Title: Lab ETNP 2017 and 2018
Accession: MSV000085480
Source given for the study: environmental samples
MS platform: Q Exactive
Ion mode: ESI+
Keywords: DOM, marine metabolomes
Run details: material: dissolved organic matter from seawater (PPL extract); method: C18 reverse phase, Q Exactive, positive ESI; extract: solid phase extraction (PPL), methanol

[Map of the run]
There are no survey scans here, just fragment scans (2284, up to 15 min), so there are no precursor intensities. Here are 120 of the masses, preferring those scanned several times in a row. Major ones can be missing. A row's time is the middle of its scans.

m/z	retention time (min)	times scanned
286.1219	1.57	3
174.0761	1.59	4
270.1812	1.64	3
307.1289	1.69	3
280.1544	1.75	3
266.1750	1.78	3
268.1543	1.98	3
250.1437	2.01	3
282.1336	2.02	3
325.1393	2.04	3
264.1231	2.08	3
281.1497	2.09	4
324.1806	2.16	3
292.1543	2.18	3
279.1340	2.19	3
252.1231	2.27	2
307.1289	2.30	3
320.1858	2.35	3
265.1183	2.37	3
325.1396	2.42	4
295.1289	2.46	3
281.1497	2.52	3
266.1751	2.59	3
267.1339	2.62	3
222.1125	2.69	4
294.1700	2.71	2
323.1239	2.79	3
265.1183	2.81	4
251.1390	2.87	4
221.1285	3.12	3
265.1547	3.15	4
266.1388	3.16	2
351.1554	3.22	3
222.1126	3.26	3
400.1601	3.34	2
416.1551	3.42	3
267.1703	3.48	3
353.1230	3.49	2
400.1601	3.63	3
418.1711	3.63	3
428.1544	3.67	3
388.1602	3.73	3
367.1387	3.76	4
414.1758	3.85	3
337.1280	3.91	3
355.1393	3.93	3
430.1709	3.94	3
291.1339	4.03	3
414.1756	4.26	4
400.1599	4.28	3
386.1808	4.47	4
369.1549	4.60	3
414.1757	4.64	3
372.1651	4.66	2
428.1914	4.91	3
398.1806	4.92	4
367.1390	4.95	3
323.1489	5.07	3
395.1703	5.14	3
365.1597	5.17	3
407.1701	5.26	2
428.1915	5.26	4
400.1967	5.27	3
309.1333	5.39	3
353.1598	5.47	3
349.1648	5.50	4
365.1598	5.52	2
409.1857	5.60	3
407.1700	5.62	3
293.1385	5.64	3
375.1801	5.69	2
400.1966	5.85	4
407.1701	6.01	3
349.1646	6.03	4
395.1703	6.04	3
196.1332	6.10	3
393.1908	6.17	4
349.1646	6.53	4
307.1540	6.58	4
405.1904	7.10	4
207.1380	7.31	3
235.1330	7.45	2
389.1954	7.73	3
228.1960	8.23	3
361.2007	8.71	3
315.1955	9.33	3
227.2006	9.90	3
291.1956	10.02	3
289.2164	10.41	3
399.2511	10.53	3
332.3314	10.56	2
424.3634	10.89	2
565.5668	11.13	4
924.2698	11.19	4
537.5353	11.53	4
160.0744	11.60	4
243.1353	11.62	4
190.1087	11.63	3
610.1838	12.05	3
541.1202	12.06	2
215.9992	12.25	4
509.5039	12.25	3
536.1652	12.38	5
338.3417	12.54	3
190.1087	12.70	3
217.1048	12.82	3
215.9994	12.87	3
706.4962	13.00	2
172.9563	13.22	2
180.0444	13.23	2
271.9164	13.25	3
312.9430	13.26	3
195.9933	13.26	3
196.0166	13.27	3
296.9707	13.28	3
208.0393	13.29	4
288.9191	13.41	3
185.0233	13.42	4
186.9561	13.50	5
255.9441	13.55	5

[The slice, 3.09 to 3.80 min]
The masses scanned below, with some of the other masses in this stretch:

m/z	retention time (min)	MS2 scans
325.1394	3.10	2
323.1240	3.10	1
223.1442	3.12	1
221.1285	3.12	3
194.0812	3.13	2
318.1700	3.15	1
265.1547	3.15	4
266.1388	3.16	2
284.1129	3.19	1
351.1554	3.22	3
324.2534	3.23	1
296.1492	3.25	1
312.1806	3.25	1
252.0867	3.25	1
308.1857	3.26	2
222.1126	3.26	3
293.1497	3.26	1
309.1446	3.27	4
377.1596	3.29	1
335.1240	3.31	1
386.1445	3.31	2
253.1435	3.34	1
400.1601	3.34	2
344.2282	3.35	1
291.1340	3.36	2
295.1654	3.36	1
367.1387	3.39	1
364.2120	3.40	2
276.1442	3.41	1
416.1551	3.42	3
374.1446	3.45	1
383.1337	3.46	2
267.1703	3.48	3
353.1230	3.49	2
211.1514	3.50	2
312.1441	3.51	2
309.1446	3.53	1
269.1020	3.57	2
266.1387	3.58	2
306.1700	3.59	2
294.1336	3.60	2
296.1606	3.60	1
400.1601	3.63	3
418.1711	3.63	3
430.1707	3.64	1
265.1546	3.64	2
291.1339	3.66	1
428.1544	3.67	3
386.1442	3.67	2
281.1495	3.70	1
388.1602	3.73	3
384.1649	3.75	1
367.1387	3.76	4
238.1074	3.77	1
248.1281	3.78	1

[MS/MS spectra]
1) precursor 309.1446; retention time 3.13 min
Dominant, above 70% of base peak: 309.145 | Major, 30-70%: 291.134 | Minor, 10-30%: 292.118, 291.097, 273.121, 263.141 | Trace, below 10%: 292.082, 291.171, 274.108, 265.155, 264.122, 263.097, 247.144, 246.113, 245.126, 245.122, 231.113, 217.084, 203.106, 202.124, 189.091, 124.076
Ion formula C15H21N2O5+; adduct and structure open. Estimated probability 0.99.
Peak formulas, by exact mass:
m/z 124.076 C7H10NO+
m/z 189.091 C12H13O2+
m/z 202.124 C13H16NO+
m/z 203.106 C13H15O2+
m/z 231.113 C13H15N2O2+ (C2H6O3 lost)
m/z 246.113 C14H16NO3+ (CH5NO2 lost)
m/z 247.144 C14H19N2O2+ (CH2O3 lost)
m/z 265.155 C14H21N2O3+ (CO2 lost)
m/z 274.108 C15H16NO4+ (H2O + NH3 lost)
m/z 291.134 C15H19N2O4+ (H2O lost)
m/z 292.118 C15H18NO5+ (NH3 lost)
m/z 309.145 precursor

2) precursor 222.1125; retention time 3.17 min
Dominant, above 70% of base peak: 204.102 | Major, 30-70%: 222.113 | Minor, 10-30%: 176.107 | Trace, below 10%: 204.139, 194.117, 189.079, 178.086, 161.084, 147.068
Likely formula C12H15NO3 ([M+H]+, ion C12H16NO3+). Estimated probability 0.92.
Peak formulas, by exact mass:
m/z 176.107 C11H14NO+ (CH2O2 lost)
m/z 204.102 C12H14NO2+ (H2O lost)
m/z 222.113 precursor

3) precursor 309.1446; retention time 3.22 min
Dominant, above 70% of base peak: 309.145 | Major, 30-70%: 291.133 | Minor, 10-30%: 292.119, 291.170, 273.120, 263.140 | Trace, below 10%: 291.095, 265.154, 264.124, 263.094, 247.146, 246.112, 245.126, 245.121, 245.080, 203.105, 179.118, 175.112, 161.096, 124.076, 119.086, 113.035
Ion formula C15H21N2O5+; adduct and structure open. Estimated probability 0.99.
Peak formulas, by exact mass:
m/z 113.035 C4H5N2O2+
m/z 119.086 C9H11+
m/z 124.076 C7H10NO+
m/z 161.096 C11H13O+
m/z 175.112 C12H15O+
m/z 179.118 C10H15N2O+
m/z 246.112 C14H16NO3+ (CH5NO2 lost)
m/z 263.140 C14H19N2O3+ (CH2O2 lost)
m/z 264.124 C14H18NO4+ (CH3NO lost)
m/z 265.154 C14H21N2O3+ (CO2 lost)
m/z 291.133 C15H19N2O4+ (H2O lost)
m/z 292.119 C15H18NO5+ (NH3 lost)
m/z 309.145 precursor

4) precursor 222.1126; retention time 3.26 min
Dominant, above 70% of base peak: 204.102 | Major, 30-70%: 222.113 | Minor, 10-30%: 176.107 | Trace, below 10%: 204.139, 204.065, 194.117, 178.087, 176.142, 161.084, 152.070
Likely formula C12H15NO3 ([M+H]+, ion C12H16NO3+). Estimated probability 0.92.
Peak formulas, by exact mass:
m/z 176.107 C11H14NO+ (CH2O2 lost)
m/z 204.102 C12H14NO2+ (H2O lost)
m/z 222.113 precursor

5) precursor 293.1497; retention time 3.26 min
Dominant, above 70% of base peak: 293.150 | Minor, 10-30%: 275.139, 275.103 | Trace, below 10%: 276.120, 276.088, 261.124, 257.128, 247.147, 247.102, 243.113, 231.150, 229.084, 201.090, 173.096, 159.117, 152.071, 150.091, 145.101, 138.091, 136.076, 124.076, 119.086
Ion formula C15H21N2O4+; adduct and structure open. Estimated probability 0.97.
Peak formulas, by exact mass:
m/z 119.086 C9H11+
m/z 124.076 C7H10NO+
m/z 136.076 C8H10NO+
m/z 138.091 C8H12NO+
m/z 150.091 C9H12NO+
m/z 152.071 C8H10NO2+
m/z 159.117 C12H15+
m/z 173.096 C12H13O+
m/z 231.150 C14H19N2O+ (CH2O3 lost)
m/z 243.113 C14H15N2O2+
m/z 257.128 C15H17N2O2+ (2 H2O lost)
m/z 261.124 C14H17N2O3+ (CH4O lost)
m/z 275.139 C15H19N2O3+ (H2O lost)
m/z 293.150 precursor

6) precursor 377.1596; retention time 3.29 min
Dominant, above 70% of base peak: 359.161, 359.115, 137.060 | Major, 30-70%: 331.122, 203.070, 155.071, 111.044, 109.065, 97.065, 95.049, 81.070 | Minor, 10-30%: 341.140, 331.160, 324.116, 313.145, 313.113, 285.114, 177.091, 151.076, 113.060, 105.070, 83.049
Likely formula C20H24O7 ([M+H]+, ion C20H25O7+). Estimated probability 0.83.
Possible structures for C20H24O7 [M+H]+ (probability):
5alpha-Hydroxytriptolide, CC(C)C12OC1C1OC13C1(OC1CC1(O)C4=C(CCC13C)C(=O)OC4)C2O, p=0.15
CC(C)C12OC1C(O)C1(O)C3(C)CCC4=C(COC4=O)C3CC3OC31C2=O, p=0.07
C=C(C)C1CC2OC(O)(C(C)=CC(=O)C=C(C)CC3OC(=O)C24OC34)C1O, p=0.04
something else, p=0.74
Peak formulas, by exact mass:
m/z 81.070 C6H9+
m/z 83.049 C5H7O+
m/z 95.049 C6H7O+
m/z 97.065 C6H9O+
m/z 105.070 C8H9+
m/z 109.065 C7H9O+
m/z 111.044 C6H7O2+
m/z 113.060 C6H9O2+
m/z 137.060 C8H9O2+
m/z 151.076 C9H11O2+
m/z 155.071 C8H11O3+
m/z 177.091 C11H13O2+
m/z 203.070 C12H11O3+

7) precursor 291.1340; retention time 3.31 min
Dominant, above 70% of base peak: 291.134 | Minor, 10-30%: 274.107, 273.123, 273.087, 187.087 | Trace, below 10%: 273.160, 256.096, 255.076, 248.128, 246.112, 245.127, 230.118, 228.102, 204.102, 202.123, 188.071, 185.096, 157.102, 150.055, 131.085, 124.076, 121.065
Ion formula C15H19N2O4+; adduct and structure open. Estimated probability 0.99.
Peak formulas, by exact mass:
m/z 121.065 C8H9O+
m/z 124.076 C7H10NO+
m/z 131.085 C10H11+
m/z 150.055 C8H8NO2+
m/z 157.102 C12H13+
m/z 185.096 C13H13O+
m/z 187.087 C11H11N2O+
m/z 188.071 C11H10NO2+
m/z 202.123 C13H16NO+ (C2H3NO3 lost)
m/z 204.102 C12H14NO2+ (C3H5NO2 lost)
m/z 228.102 C14H14NO2+ (CH5NO2 lost)
m/z 230.118 C14H16NO2+ (CH3NO2 lost)
m/z 246.112 C14H16NO3+ (CH3NO lost)
m/z 248.128 C14H18NO3+ (HNCO lost)
m/z 256.096 C15H14NO3+ (H2O + NH3 lost)
m/z 273.123 C15H17N2O3+ (H2O lost)
m/z 274.107 C15H16NO4+ (NH3 lost)
m/z 291.134 precursor

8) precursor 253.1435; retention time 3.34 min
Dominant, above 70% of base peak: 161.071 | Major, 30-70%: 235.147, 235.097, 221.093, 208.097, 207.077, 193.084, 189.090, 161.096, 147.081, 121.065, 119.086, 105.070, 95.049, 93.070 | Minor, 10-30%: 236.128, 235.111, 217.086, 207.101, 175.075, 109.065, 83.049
Best ion formula, uncertain: C14H21O4+. Estimated probability 0.57.
Peak formulas, by exact mass:
m/z 83.049 C5H7O+
m/z 93.070 C7H9+
m/z 95.049 C6H7O+
m/z 105.070 C8H9+
m/z 109.065 C7H9O+
m/z 119.086 C9H11+
m/z 121.065 C8H9O+
m/z 147.081 C10H11O+
m/z 161.096 C11H13O+ (C3H8O3 lost)
m/z 175.075 C11H11O2+
m/z 207.101 C12H15O3+ (C2H6O lost)

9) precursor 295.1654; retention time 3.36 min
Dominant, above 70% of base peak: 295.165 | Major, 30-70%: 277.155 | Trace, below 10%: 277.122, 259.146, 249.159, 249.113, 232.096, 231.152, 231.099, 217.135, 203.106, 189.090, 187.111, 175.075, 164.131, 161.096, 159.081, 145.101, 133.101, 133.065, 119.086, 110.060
Ion formula C15H23N2O4+; adduct and structure open. Estimated probability 0.98.
Peak formulas, by exact mass:
m/z 110.060 C6H8NO+
m/z 161.096 C11H13O+
m/z 203.106 C13H15O2+ (C2H8N2O2 lost)
m/z 232.096 C13H14NO3+
m/z 249.113 C14H17O4+ (CH6N2 lost)
m/z 249.159 C14H21N2O2+ (CH2O2 lost)
m/z 277.155 C15H21N2O3+ (H2O lost)
m/z 295.165 precursor

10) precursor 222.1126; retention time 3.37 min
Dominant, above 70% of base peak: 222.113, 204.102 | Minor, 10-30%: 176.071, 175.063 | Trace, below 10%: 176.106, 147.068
Likely formula C12H15NO3 ([M+H]+, ion C12H16NO3+). Estimated probability 0.87.
Peak formulas, by exact mass:
m/z 175.063 C10H9NO2+•
m/z 176.071 C10H10NO2+ (C2H6O lost)
m/z 204.102 C12H14NO2+ (H2O lost)
m/z 222.113 precursor

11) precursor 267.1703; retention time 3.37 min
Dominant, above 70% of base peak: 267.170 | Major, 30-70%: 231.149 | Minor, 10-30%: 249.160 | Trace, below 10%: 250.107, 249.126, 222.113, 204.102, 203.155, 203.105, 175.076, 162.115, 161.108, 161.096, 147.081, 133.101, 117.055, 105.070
Ion formula C14H23N2O3+; adduct and structure open. Estimated probability 1.00.
Peak formulas, by exact mass:
m/z 117.055 C5H9O3+
m/z 161.108 C10H13N2+
m/z 203.155 C13H19N2+ (CH2O2 + H2O lost)
m/z 231.149 C14H19N2O+ (2 H2O lost)
m/z 249.160 C14H21N2O2+ (H2O lost)
m/z 267.170 precursor

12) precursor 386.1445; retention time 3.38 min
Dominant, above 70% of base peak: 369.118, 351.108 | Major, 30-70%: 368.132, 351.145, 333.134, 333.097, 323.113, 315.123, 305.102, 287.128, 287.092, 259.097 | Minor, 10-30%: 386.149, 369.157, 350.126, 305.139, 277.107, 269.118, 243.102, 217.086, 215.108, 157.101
Likely formula C17H20O9 ([M+NH4]+, ion C17H24NO9+). Estimated probability 0.94.
Peak formulas, by exact mass:
m/z 157.101 C12H13+
m/z 217.086 C13H13O3+
m/z 243.102 C15H15O3+
m/z 259.097 C15H15O4+
m/z 277.107 C15H17O5+
m/z 287.092 C16H15O5+
m/z 305.102 C16H17O6+
m/z 323.113 C16H19O7+ (CH5NO2 lost)
m/z 333.097 C17H17O7+ (2 H2O + NH3 lost)
m/z 351.108 C17H19O8+ (H2O + NH3 lost)
m/z 369.118 C17H21O9+ (NH3 lost)
m/z 386.149 precursor

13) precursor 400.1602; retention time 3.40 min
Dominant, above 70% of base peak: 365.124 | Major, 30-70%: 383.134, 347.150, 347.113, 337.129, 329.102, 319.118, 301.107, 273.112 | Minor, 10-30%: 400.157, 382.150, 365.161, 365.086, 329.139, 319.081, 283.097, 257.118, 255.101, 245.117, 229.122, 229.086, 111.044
Ion formula C18H26NO9+; adduct and structure open. Estimated probability 1.00.
Peak formulas, by exact mass:
m/z 111.044 C6H7O2+
m/z 229.122 C15H17O2+
m/z 245.117 C15H17O3+
m/z 257.118 C16H17O3+
m/z 273.112 C16H17O4+
m/z 283.097 C17H15O4+
m/z 301.107 C17H17O5+
m/z 319.081 C16H15O7+
m/z 319.118 C17H19O6+
m/z 329.102 C18H17O6+
m/z 337.129 C17H21O7+ (CH5NO2 lost)
m/z 347.113 C18H19O7+ (2 H2O + NH3 lost)
m/z 365.124 C18H21O8+ (H2O + NH3 lost)
m/z 382.150 C18H24NO8+ (H2O lost)
m/z 383.134 C18H23O9+ (NH3 lost)
m/z 400.157 precursor

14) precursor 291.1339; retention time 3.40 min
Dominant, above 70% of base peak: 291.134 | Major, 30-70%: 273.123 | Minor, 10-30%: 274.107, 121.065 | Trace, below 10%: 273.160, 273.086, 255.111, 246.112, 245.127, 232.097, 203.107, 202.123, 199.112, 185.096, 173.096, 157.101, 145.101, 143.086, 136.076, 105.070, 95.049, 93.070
Ion formula C15H19N2O4+; adduct and structure open. Estimated probability 0.99.
Peak formulas, by exact mass:
m/z 93.070 C7H9+
m/z 95.049 C6H7O+
m/z 105.070 C8H9+
m/z 121.065 C8H9O+
m/z 136.076 C8H10NO+
m/z 143.086 C11H11+
m/z 157.101 C12H13+
m/z 173.096 C12H13O+
m/z 185.096 C13H13O+
m/z 199.112 C14H15O+ (CH4N2O3 lost)
m/z 202.123 C13H16NO+ (C2H3NO3 lost)
m/z 203.107 C13H15O2+ (C2H4N2O2 lost)
m/z 232.097 C13H14NO3+ (C2H5NO lost)
m/z 246.112 C14H16NO3+ (CH3NO lost)
m/z 273.123 C15H17N2O3+ (H2O lost)
m/z 274.107 C15H16NO4+ (NH3 lost)
m/z 291.134 precursor

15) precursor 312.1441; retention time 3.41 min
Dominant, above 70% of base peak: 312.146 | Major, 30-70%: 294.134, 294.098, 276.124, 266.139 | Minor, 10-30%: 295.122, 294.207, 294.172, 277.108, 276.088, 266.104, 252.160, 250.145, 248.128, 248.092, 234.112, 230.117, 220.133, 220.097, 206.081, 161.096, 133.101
Likely formula C15H21NO6 ([M+H]+, ion C15H22NO6+). Estimated probability 0.90.
Peak formulas, by exact mass:
m/z 161.096 C11H13O+
m/z 206.081 C11H12NO3+
m/z 220.097 C12H14NO3+ (C3H8O3 lost)
m/z 220.133 C13H18NO2+ (C2H4O4 lost)
m/z 230.117 C14H16NO2+
m/z 234.112 C13H16NO3+ (C2H6O3 lost)
m/z 248.092 C13H14NO4+
m/z 248.128 C14H18NO3+ (CH2O2 + H2O lost)
m/z 250.145 C14H20NO3+ (CH2O3 lost)
m/z 266.139 C14H20NO4+ (CH2O2 lost)
m/z 276.124 C15H18NO4+ (2 H2O lost)
m/z 277.108 C15H17O5+ (H2O + NH3 lost)
m/z 294.134 C15H20NO5+ (H2O lost)
m/z 312.146 precursor

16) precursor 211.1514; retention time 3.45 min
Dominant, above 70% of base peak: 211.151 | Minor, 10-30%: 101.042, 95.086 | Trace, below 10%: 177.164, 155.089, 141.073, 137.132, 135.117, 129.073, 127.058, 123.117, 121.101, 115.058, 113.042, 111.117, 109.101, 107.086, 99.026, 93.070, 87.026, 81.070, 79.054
Ion formula C13H23S+; adduct and structure open. Estimated probability 0.99.
Peak formulas, by exact mass:
m/z 79.054 C6H7+
m/z 81.070 C6H9+
m/z 87.026 C4H7S+
m/z 93.070 C7H9+
m/z 95.086 C7H11+
m/z 99.026 C5H7S+
m/z 101.042 C5H9S+
m/z 107.086 C8H11+
m/z 109.101 C8H13+
m/z 111.117 C8H15+
m/z 113.042 C6H9S+ (C7H14 lost)
m/z 115.058 C6H11S+ (C7H12 lost)
m/z 123.117 C9H15+ (C4H8S lost)
m/z 127.058 C7H11S+ (C6H12 lost)
m/z 129.073 C7H13S+ (C6H10 lost)
m/z 135.117 C10H15+ (C3H8S lost)
m/z 137.132 C10H17+ (C3H6S lost)
m/z 141.073 C8H13S+ (C5H10 lost)
m/z 155.089 C9H15S+ (C4H8 lost)
m/z 177.164 C13H21+ (H2S lost)
m/z 211.151 precursor

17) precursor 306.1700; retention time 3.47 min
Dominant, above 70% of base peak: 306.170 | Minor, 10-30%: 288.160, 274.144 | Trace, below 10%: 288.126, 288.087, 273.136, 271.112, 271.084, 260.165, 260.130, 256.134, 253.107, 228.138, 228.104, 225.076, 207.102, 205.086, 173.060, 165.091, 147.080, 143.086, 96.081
Likely formula C17H23NO4 ([M+H]+, ion C17H24NO4+). Estimated probability 0.88.
Peak formulas, by exact mass:
m/z 96.081 C6H10N+
m/z 143.086 C11H11+
m/z 147.080 C10H11O+
m/z 165.091 C10H13O2+
m/z 173.060 C11H9O2+
m/z 205.086 C12H13O3+
m/z 207.102 C12H15O3+ (C5H9NO lost)
m/z 228.138 C15H18NO+ (C2H6O3 lost)
m/z 256.134 C16H18NO2+
m/z 260.165 C16H22NO2+ (CH2O2 lost)
m/z 274.144 C16H20NO3+ (CH4O lost)
m/z 288.160 C17H22NO3+ (H2O lost)
m/z 306.170 precursor

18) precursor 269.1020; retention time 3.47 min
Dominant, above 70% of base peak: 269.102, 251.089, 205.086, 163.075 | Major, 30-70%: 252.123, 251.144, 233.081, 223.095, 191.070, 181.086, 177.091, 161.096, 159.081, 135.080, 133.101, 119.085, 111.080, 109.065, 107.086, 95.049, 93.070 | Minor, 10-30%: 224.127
Ion formula C13H17O6+; adduct and structure open. Estimated probability 1.00.
Peak formulas, by exact mass:
m/z 93.070 C7H9+
m/z 95.049 C6H7O+
m/z 107.086 C8H11+
m/z 109.065 C7H9O+
m/z 111.080 C7H11O+
m/z 119.085 C9H11+
m/z 135.080 C9H11O+
m/z 159.081 C11H11O+
m/z 161.096 C11H13O+
m/z 163.075 C10H11O2+
m/z 177.091 C11H13O2+ (C2H4O4 lost)
m/z 181.086 C10H13O3+ (C3H4O3 lost)
m/z 191.070 C11H11O3+ (C2H6O3 lost)
m/z 205.086 C12H13O3+ (CH2O2 + H2O lost)
m/z 233.081 C13H13O4+ (2 H2O lost)
m/z 269.102 precursor

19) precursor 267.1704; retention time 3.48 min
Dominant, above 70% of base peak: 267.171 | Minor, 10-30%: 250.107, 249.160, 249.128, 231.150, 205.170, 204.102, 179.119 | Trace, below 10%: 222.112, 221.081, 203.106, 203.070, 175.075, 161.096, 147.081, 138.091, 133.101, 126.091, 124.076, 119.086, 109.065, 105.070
Best ion formula, uncertain: C14H23N2O3+. Estimated probability 0.84.
Peak formulas, by exact mass:
m/z 105.070 C8H9+
m/z 109.065 C7H9O+
m/z 119.086 C9H11+
m/z 124.076 C7H10NO+
m/z 126.091 C7H12NO+
m/z 138.091 C8H12NO+
m/z 147.081 C10H11O+
m/z 161.096 C11H13O+
m/z 175.075 C11H11O2+
m/z 179.119 C10H15N2O+ (C4H8O2 lost)
m/z 203.106 C13H15O2+
m/z 204.102 C12H14NO2+
m/z 205.170 C13H21N2+ (CH2O3 lost)
m/z 222.112 C12H16NO3+ (C2H7N lost)
m/z 231.150 C14H19N2O+ (2 H2O lost)
m/z 249.160 C14H21N2O2+ (H2O lost)
m/z 267.171 precursor

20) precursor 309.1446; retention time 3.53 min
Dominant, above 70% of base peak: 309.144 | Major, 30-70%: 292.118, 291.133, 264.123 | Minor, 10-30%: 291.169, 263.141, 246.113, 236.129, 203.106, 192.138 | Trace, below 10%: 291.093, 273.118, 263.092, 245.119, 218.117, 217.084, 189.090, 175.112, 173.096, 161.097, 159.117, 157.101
Ion formula C15H21N2O5+; adduct and structure open. Estimated probability 0.99.
Peak formulas, by exact mass:
m/z 157.101 C12H13+
m/z 159.117 C12H15+
m/z 161.097 C11H13O+
m/z 173.096 C12H13O+
m/z 175.112 C12H15O+
m/z 192.138 C12H18NO+
m/z 203.106 C13H15O2+
m/z 218.117 C13H16NO2+ (C2H5NO3 lost)
m/z 236.129 C13H18NO3+ (C2H3NO2 lost)
m/z 246.113 C14H16NO3+ (CH5NO2 lost)
m/z 263.092 C14H15O5+ (CH6N2 lost)
m/z 264.123 C14H18NO4+ (CH3NO lost)
m/z 292.118 C15H18NO5+ (NH3 lost)
m/z 309.144 precursor

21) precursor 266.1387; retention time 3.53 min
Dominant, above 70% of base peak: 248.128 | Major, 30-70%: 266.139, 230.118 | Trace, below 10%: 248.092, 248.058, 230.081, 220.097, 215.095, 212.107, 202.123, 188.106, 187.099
Ion formula C14H20NO4+; adduct and structure open. Estimated probability 1.00.
Peak formulas, by exact mass:
m/z 202.123 C13H16NO+ (CH2O2 + H2O lost)
m/z 230.118 C14H16NO2+ (2 H2O lost)
m/z 248.128 C14H18NO3+ (H2O lost)
m/z 266.139 precursor

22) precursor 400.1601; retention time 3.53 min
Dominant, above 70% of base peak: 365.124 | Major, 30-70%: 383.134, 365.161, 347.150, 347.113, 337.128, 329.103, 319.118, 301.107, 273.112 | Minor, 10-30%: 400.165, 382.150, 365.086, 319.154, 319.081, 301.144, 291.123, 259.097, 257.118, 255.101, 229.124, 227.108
Ion formula C18H26NO9+; adduct and structure open. Estimated probability 1.00.
Peak formulas, by exact mass:
m/z 227.108 C15H15O2+
m/z 255.101 C16H15O3+
m/z 257.118 C16H17O3+
m/z 259.097 C15H15O4+
m/z 273.112 C16H17O4+
m/z 291.123 C16H19O5+
m/z 301.107 C17H17O5+
m/z 319.081 C16H15O7+
m/z 319.118 C17H19O6+
m/z 329.103 C18H17O6+
m/z 337.128 C17H21O7+ (CH5NO2 lost)
m/z 347.113 C18H19O7+ (2 H2O + NH3 lost)
m/z 365.124 C18H21O8+ (H2O + NH3 lost)
m/z 382.150 C18H24NO8+ (H2O lost)
m/z 383.134 C18H23O9+ (NH3 lost)
m/z 400.165 precursor

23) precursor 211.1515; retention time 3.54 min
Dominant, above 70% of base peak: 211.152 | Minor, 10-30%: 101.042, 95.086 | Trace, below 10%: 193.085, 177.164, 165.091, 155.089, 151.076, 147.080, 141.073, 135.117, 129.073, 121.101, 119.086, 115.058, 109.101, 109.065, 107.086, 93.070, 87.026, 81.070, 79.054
Ion formula C13H23S+; adduct and structure open. Estimated probability 0.99.
Peak formulas, by exact mass:
m/z 79.054 C6H7+
m/z 81.070 C6H9+
m/z 87.026 C4H7S+
m/z 93.070 C7H9+
m/z 95.086 C7H11+
m/z 101.042 C5H9S+
m/z 107.086 C8H11+
m/z 109.101 C8H13+
m/z 115.058 C6H11S+ (C7H12 lost)
m/z 119.086 C9H11+
m/z 129.073 C7H13S+ (C6H10 lost)
m/z 135.117 C10H15+ (C3H8S lost)
m/z 141.073 C8H13S+ (C5H10 lost)
m/z 155.089 C9H15S+ (C4H8 lost)
m/z 177.164 C13H21+ (H2S lost)
m/z 211.152 precursor

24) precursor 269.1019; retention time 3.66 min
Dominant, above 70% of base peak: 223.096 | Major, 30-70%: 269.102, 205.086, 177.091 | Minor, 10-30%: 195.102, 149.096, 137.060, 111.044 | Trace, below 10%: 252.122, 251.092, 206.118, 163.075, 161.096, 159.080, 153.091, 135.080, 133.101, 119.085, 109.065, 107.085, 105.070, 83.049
Ion formula C13H17O6+; adduct and structure open. Estimated probability 1.00.
Peak formulas, by exact mass:
m/z 83.049 C5H7O+
m/z 105.070 C8H9+
m/z 107.085 C8H11+
m/z 109.065 C7H9O+
m/z 111.044 C6H7O2+
m/z 119.085 C9H11+
m/z 135.080 C9H11O+
m/z 137.060 C8H9O2+
m/z 149.096 C10H13O+
m/z 153.091 C9H13O2+
m/z 159.080 C11H11O+
m/z 161.096 C11H13O+
m/z 163.075 C10H11O2+
m/z 177.091 C11H13O2+ (C2H4O4 lost)
m/z 195.102 C11H15O3+ (C2H2O3 lost)
m/z 205.086 C12H13O3+ (CH2O2 + H2O lost)
m/z 223.096 C12H15O4+ (CH2O2 lost)
m/z 251.092 C13H15O5+ (H2O lost)
m/z 269.102 precursor

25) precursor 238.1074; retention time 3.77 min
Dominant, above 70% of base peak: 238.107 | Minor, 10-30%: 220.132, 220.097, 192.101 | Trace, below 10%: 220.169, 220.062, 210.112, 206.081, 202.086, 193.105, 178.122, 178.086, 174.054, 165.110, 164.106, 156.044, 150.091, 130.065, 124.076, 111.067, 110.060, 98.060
Ion formula C12H16NO4+; adduct and structure open. Estimated probability 0.91.
Peak formulas, by exact mass:
m/z 98.060 C5H8NO+
m/z 110.060 C6H8NO+
m/z 124.076 C7H10NO+
m/z 130.065 C9H8N+
m/z 150.091 C9H12NO+ (C3H4O3 lost)
m/z 156.044 C10H6NO+
m/z 164.106 C10H14NO+ (C2H2O3 lost)
m/z 178.086 C10H12NO2+ (C2H4O2 lost)
m/z 202.086 C12H12NO2+ (2 H2O lost)
m/z 206.081 C11H12NO3+ (CH4O lost)
m/z 210.112 C11H16NO3+ (CO lost)
m/z 220.097 C12H14NO3+ (H2O lost)
m/z 238.107 precursor

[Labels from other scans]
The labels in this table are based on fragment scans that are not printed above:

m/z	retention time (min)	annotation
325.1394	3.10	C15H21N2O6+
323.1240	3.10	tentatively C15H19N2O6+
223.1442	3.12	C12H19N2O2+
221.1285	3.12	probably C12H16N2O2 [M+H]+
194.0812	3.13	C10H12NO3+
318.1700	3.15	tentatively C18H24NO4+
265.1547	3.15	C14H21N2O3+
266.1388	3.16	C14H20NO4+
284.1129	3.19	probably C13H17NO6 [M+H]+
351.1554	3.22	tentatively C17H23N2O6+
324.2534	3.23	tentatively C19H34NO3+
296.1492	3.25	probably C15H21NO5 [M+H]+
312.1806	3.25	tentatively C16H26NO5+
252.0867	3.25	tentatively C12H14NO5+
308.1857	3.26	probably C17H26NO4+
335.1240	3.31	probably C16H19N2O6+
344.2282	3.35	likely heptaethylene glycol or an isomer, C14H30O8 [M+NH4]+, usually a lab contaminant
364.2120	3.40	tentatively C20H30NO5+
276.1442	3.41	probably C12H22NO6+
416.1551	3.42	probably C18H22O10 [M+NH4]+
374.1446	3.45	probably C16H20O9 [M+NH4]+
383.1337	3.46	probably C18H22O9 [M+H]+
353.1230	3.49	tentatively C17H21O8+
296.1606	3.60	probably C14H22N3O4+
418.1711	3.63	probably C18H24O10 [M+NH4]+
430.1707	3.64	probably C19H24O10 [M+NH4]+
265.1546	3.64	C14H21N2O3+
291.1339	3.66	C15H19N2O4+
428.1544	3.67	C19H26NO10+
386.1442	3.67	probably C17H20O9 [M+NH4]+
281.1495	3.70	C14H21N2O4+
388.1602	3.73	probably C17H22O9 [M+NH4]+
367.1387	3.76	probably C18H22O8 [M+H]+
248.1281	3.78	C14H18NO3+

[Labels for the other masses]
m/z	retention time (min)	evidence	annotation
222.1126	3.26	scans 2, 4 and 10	probably C12H15NO3 [M+H]+
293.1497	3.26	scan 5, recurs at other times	C15H21N2O4+ (perhaps background, or a peak's tail)
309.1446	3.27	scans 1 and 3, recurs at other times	C15H21N2O5+ (perhaps background, or a peak's tail)
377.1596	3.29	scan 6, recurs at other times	probably C20H24O7 [M+H]+ (perhaps background, or a peak's tail)
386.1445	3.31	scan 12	probably C17H20O9 [M+NH4]+
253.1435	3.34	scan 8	tentatively C14H21O4+
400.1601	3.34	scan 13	C18H26NO9+
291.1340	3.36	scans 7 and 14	C15H19N2O4+
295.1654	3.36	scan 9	C15H23N2O4+
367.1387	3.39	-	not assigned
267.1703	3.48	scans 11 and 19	C14H23N2O3+
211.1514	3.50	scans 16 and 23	C13H23S+
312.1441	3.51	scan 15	probably C15H21NO6 [M+H]+
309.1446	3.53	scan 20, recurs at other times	C15H21N2O5+ (perhaps background, or a peak's tail)
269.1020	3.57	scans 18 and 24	C13H17O6+
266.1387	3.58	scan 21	C14H20NO4+
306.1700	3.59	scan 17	probably C17H23NO4 [M+H]+
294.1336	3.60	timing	probably [M+H-H2O]+ of the molecule that gives 312.1441 (C15H21NO6)
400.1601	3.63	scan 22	C18H26NO9+
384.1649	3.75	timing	probably [M+NH4]+ of the molecule that gives 367.1387 (C18H22O8)
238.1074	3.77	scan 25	C12H16NO4+

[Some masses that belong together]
- At 3.51 min, 2 masses probably come from one molecule, C15H21NO6: 312.1441 [M+H]+ and 294.1336 [M+H-H2O]+.
- At 3.76 min, 2 masses probably come from one molecule, C18H22O8: 367.1387 [M+H]+ and 384.1649 [M+NH4]+.